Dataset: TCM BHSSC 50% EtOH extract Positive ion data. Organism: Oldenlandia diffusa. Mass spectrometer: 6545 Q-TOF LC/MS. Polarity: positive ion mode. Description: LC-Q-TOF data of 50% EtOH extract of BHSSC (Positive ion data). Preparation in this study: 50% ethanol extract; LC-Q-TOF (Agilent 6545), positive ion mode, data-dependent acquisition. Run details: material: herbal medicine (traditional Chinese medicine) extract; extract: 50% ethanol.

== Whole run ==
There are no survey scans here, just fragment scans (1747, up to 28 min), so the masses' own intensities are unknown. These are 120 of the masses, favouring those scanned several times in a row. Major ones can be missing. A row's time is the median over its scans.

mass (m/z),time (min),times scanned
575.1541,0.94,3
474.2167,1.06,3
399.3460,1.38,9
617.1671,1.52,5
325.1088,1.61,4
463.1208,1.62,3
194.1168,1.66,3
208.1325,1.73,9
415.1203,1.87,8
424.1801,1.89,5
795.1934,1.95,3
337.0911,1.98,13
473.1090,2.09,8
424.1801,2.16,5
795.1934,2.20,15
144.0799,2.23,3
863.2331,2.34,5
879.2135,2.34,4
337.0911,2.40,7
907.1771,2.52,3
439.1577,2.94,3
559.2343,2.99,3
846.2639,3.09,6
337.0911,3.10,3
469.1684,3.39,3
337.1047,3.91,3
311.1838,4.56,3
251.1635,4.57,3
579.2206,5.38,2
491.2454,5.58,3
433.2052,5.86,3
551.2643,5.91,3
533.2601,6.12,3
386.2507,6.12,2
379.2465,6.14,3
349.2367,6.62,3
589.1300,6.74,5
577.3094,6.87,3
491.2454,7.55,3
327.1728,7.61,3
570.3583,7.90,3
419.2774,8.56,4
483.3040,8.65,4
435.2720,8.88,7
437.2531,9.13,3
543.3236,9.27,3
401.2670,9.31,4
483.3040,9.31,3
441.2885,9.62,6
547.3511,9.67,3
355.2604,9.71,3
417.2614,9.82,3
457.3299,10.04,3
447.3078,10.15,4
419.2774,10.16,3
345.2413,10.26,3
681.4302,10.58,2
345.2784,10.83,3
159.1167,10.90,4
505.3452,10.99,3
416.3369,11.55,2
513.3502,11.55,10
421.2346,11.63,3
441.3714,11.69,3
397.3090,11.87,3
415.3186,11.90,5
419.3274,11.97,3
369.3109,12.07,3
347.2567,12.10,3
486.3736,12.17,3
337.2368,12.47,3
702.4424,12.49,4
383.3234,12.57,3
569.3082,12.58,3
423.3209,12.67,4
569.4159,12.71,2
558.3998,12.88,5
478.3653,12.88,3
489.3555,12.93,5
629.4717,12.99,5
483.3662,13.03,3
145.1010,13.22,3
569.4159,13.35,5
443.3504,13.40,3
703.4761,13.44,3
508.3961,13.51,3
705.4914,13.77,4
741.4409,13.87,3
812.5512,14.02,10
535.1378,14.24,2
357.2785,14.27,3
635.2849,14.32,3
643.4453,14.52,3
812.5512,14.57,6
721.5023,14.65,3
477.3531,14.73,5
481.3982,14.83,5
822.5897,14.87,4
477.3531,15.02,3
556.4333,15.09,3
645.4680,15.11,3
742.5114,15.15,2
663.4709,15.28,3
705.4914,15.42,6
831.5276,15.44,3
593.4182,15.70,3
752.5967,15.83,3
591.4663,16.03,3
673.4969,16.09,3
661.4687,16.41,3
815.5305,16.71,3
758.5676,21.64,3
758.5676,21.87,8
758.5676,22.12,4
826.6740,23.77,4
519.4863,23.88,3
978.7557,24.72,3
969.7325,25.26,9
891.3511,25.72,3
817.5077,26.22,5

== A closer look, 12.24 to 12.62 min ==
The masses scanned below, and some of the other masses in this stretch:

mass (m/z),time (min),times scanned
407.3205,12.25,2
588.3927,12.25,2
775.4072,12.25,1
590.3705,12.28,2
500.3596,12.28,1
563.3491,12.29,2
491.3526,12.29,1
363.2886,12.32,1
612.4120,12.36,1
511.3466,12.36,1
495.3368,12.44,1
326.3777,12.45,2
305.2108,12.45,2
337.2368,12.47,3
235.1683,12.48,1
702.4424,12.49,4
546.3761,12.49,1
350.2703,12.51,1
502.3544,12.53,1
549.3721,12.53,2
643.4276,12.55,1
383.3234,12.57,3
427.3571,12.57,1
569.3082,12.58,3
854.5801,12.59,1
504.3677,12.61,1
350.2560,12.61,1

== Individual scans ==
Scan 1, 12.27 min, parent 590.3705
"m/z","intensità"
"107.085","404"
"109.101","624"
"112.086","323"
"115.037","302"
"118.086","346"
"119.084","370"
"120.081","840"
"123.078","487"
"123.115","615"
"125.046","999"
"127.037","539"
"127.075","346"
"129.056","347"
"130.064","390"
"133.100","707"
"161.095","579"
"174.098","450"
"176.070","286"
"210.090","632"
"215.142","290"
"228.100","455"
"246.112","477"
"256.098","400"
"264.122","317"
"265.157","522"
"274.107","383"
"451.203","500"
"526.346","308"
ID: Low-mass fragments fit 120.081 C8H10N+, 118.086 C5H12NO2+, 109.101 C8H13+. Often a marker: 120.081 (phenylalanine immonium); isomers are possible.

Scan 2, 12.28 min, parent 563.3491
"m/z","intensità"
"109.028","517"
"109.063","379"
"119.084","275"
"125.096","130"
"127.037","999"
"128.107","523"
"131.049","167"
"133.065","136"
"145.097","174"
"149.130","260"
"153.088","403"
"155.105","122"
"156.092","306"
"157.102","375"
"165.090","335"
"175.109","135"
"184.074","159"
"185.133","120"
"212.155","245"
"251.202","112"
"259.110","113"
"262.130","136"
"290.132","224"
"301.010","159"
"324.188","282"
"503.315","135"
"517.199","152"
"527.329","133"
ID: Neutral losses: 2 H2O to 527.329.

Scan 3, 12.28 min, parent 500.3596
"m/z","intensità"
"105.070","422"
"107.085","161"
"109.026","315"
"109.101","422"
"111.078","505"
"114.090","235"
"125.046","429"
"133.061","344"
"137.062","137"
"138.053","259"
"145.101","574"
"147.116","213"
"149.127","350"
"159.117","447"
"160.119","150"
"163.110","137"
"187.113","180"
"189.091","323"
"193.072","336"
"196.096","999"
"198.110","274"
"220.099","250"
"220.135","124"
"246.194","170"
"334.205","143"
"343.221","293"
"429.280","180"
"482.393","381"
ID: Low-mass fragments fit 159.117 C12H15+, 149.127 C6H17N2O2+, 145.101 C11H13+, 109.101 C8H13+, 105.070 C8H9+.

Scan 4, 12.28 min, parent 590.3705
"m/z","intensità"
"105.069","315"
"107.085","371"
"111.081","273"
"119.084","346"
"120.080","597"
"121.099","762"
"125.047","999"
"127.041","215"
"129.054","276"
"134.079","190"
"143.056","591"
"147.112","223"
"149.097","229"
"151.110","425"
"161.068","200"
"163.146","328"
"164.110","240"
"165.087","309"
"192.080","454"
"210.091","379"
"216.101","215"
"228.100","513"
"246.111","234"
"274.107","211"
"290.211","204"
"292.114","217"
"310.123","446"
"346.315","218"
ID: Low-mass fragments fit 147.112 C6H15N2O2+, 105.069 C8H9+.

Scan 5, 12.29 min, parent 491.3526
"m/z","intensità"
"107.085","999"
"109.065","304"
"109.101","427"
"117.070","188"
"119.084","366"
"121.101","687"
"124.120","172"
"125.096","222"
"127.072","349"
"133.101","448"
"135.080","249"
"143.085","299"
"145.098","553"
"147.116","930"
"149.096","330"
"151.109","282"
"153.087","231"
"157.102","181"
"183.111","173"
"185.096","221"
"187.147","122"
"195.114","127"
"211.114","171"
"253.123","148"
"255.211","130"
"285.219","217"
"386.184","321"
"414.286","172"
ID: Low-mass fragments fit 147.116 C11H15+, 117.070 C9H9+, 109.101 C8H13+.

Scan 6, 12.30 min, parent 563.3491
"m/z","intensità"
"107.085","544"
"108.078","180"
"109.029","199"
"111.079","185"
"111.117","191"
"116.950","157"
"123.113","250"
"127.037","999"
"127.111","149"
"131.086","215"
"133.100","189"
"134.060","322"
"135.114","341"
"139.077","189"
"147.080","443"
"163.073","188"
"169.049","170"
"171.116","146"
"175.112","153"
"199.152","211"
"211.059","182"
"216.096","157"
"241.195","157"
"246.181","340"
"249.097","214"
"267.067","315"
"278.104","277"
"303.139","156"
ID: Low-mass fragments fit 131.086 C10H11+, 111.117 C8H15+, 107.085 C8H11+.

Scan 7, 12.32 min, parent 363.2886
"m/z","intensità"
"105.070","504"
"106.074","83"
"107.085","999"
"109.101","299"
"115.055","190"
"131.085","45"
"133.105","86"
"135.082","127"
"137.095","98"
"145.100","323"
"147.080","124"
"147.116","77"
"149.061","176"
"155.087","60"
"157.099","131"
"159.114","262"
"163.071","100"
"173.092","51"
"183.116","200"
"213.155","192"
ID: Ion formula probably C23H39O3+.
Annotated peaks:
183.116 C14H15+
147.116 C11H15+
147.080 C10H11O+
145.100 C11H13+
137.095 C9H13O+
131.085 C10H11+
115.055 C9H7+
109.101 C8H13+
107.085 C8H11+
105.070 C8H9+

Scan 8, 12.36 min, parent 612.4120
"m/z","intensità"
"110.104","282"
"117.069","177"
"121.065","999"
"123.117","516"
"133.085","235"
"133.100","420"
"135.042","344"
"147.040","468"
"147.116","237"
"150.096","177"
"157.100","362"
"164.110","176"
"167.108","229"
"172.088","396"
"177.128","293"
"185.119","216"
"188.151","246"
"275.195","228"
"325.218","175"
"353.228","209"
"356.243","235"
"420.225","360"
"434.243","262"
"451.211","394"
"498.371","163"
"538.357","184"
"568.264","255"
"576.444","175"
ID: Low-mass fragments fit 157.100 C12H13+, 123.117 C9H15+, 117.069 C9H9+.

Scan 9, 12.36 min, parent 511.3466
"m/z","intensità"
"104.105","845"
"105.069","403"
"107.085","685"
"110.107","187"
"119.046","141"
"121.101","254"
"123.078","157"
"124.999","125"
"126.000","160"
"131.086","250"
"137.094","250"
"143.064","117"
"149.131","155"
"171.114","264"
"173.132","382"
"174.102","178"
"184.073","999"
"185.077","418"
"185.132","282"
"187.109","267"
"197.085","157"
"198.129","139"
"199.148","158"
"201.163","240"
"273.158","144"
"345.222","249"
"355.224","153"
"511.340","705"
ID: Low-mass fragments fit 173.132 C13H17+, 131.086 C10H11+, 107.085 C8H11+, 105.069 C8H9+.

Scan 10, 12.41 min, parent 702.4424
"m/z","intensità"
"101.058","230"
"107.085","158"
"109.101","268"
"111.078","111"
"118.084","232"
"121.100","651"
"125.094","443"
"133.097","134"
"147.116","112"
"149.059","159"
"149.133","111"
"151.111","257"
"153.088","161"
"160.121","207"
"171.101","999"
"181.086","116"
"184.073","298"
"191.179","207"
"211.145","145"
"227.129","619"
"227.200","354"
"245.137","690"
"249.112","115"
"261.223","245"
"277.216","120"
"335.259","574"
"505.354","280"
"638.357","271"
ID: Low-mass fragments fit 149.133 C11H17+, 147.116 C11H15+, 109.101 C8H13+.

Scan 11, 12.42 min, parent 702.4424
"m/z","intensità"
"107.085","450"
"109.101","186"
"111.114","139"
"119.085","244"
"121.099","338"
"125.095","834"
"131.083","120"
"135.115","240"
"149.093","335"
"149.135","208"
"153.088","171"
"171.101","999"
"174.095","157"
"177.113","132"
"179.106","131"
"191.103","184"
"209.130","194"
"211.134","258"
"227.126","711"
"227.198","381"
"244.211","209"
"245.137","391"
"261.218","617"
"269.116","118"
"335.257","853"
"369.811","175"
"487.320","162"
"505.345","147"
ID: Low-mass fragments fit 109.101 C8H13+, 107.085 C8H11+.

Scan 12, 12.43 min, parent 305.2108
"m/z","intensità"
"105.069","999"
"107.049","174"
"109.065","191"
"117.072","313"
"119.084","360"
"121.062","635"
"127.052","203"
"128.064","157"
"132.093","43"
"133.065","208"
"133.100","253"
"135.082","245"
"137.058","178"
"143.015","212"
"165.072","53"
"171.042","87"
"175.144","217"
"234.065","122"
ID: Likely formula C19H28O3 ([M+H]+, ion C19H29O3+).
Possible structures for C19H28O3 [M+H]+ (probability):
0.39 11beta,17beta-dihydroxyandrost-4-ene-3-one, CC12CCC(=O)C=C1CCC1C2C(O)CC2(C)C(O)CCC12
0.61 something else
Annotated peaks:
137.058 C8H9O2+ loss of C11H20O
133.065 C9H9O+ loss of C10H20O2
127.052 C10H7+
119.084 C9H11+ loss of C10H18O3
109.065 C7H9O+ loss of C12H20O2
107.049 C7H7O+ loss of C12H22O2
105.069 C8H9+

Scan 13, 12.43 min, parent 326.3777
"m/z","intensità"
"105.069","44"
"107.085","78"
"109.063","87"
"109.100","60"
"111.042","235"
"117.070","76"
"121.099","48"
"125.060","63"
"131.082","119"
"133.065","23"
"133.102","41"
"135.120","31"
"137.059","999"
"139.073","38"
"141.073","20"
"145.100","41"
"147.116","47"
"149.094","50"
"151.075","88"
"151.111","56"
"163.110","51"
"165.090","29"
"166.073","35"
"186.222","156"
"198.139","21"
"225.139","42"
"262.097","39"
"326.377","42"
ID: Low-mass fragments fit 117.070 C9H9+, 107.085 C8H11+.

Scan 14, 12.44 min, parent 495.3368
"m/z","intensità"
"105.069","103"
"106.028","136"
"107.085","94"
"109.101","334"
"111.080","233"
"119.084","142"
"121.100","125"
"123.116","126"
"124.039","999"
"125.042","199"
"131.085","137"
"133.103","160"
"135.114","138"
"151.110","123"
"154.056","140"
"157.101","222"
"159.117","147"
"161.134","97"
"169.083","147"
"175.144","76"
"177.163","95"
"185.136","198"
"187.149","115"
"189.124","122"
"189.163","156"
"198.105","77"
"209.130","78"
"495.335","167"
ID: Low-mass fragments fit 159.117 C12H15+, 157.101 C12H13+, 131.085 C10H11+, 123.116 C9H15+, 109.101 C8H13+, 105.069 C8H9+.

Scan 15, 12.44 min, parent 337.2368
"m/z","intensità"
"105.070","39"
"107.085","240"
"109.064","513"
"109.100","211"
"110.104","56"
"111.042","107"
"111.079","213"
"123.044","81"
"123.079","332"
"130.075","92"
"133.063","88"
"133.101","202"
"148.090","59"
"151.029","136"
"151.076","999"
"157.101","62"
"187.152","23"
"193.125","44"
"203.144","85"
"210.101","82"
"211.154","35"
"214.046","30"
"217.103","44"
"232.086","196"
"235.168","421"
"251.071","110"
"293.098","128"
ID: Composition C20H33O4+; not identified further.
Annotated peaks:
235.168 C15H23O2+ loss of C5H10O2
203.144 C14H19O+ loss of C6H14O3
157.101 C12H13+
151.076 C9H11O2+ loss of C11H22O2
123.079 C8H11O+
123.044 C7H7O2+
111.079 C7H11O+
109.100 C8H13+
109.064 C7H9O+
107.085 C8H11+

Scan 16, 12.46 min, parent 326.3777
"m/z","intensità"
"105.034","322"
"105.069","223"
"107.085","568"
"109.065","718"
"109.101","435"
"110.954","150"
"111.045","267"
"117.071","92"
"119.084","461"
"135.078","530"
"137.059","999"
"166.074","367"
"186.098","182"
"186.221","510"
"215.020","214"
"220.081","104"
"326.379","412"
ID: Low-mass fragments fit 109.101 C8H13+, 107.085 C8H11+, 105.069 C8H9+.

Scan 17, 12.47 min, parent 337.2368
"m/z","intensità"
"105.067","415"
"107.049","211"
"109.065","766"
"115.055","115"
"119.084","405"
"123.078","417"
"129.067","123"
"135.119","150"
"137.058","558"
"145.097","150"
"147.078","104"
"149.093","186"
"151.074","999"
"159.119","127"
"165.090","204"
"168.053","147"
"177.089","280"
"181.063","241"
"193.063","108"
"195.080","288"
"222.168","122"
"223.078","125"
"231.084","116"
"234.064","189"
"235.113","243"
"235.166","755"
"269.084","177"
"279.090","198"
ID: Composition C20H33O4+; not identified further. Much of the strong signal is not assigned to this ion.

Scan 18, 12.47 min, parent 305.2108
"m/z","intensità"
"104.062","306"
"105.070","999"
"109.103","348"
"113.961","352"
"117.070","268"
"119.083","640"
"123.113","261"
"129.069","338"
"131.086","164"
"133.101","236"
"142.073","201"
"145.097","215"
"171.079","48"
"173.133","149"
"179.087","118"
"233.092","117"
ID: Likely formula C19H28O3 ([M+H]+, ion C19H29O3+).
Possible structures for C19H28O3 [M+H]+ (probability):
0.39 19-Hydroxytestosterone, CC12CCC3C(CCC4=CC(=O)CCC43CO)C1CCC2O
0.61 something else
Annotated peaks:
173.133 C13H17+ loss of C6H12O3
131.086 C10H11+ loss of C9H18O3
129.069 C10H9+ loss of C9H20O3
117.070 C9H9+ loss of C10H20O3
105.070 C8H9+

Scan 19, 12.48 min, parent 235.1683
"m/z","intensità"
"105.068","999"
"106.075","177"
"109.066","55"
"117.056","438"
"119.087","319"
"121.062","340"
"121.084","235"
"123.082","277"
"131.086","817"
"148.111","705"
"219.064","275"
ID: Ion formula probably C15H23O2+. May be an in-source fragment. Much of the strong signal is not assigned to this ion.

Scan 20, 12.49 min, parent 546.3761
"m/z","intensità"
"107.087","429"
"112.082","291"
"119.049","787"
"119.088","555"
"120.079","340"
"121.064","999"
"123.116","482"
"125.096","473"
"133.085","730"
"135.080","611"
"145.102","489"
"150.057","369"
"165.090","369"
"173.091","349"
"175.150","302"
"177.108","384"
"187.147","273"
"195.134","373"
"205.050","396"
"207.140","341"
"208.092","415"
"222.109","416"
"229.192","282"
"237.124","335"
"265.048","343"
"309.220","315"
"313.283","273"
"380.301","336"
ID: Low-mass fragments fit 145.102 C11H13+, 123.116 C9H15+.

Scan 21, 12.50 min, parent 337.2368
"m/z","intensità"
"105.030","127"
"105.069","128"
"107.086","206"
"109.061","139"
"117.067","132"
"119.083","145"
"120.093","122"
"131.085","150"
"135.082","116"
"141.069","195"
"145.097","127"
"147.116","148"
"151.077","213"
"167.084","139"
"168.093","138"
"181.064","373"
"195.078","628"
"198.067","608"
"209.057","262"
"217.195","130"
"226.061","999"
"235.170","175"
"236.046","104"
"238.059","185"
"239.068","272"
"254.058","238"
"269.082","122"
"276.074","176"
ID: Ion formula probably C20H33O4+. Much of the strong signal is not assigned to this ion.

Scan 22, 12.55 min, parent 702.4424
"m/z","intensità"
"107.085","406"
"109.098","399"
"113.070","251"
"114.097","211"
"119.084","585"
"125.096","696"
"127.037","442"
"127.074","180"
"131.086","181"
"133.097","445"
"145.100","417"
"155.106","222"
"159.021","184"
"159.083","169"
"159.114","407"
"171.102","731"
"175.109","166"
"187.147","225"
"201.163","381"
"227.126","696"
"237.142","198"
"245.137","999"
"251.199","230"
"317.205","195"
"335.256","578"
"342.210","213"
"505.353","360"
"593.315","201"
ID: Ion formula probably C36H64NO12+.
Annotated peaks:
342.210 C14H32NO8+
335.256 C21H35O3+
251.199 C16H27O2+
245.137 C12H21O5+
227.126 C12H19O4+
201.163 C15H21+
187.147 C14H19+
171.102 C9H15O3+
155.106 C9H15O2+
145.100 C11H13+
131.086 C10H11+
127.074 C7H11O2+
125.096 C8H13O+
119.084 C9H11+
107.085 C8H11+

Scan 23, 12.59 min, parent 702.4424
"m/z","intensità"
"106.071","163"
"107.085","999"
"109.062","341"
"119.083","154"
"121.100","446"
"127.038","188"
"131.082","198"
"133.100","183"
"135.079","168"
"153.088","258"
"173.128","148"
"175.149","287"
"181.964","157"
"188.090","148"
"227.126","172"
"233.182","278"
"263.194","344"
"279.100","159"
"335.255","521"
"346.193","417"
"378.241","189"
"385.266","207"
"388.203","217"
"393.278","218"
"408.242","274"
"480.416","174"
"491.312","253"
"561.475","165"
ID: Low-mass fragments fit 107.085 C8H11+.

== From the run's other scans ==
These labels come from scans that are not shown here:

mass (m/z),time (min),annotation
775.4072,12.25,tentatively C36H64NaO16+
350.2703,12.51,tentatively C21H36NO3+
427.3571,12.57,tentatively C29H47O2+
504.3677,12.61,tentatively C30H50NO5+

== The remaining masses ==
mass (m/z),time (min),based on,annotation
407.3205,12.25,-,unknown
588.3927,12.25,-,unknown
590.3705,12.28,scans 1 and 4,unknown
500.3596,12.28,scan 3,unknown
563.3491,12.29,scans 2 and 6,unknown
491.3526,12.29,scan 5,unknown
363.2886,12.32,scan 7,tentatively C23H39O3+
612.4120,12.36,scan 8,unknown
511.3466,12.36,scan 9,unknown
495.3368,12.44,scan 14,unknown
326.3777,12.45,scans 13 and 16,unknown
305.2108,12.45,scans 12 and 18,probably C19H28O3 [M+H]+
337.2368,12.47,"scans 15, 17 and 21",C20H33O4+
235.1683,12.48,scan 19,tentatively C15H23O2+ (the spectrum may be mixed)
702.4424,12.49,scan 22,tentatively C36H64NO12+
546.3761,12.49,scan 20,unknown
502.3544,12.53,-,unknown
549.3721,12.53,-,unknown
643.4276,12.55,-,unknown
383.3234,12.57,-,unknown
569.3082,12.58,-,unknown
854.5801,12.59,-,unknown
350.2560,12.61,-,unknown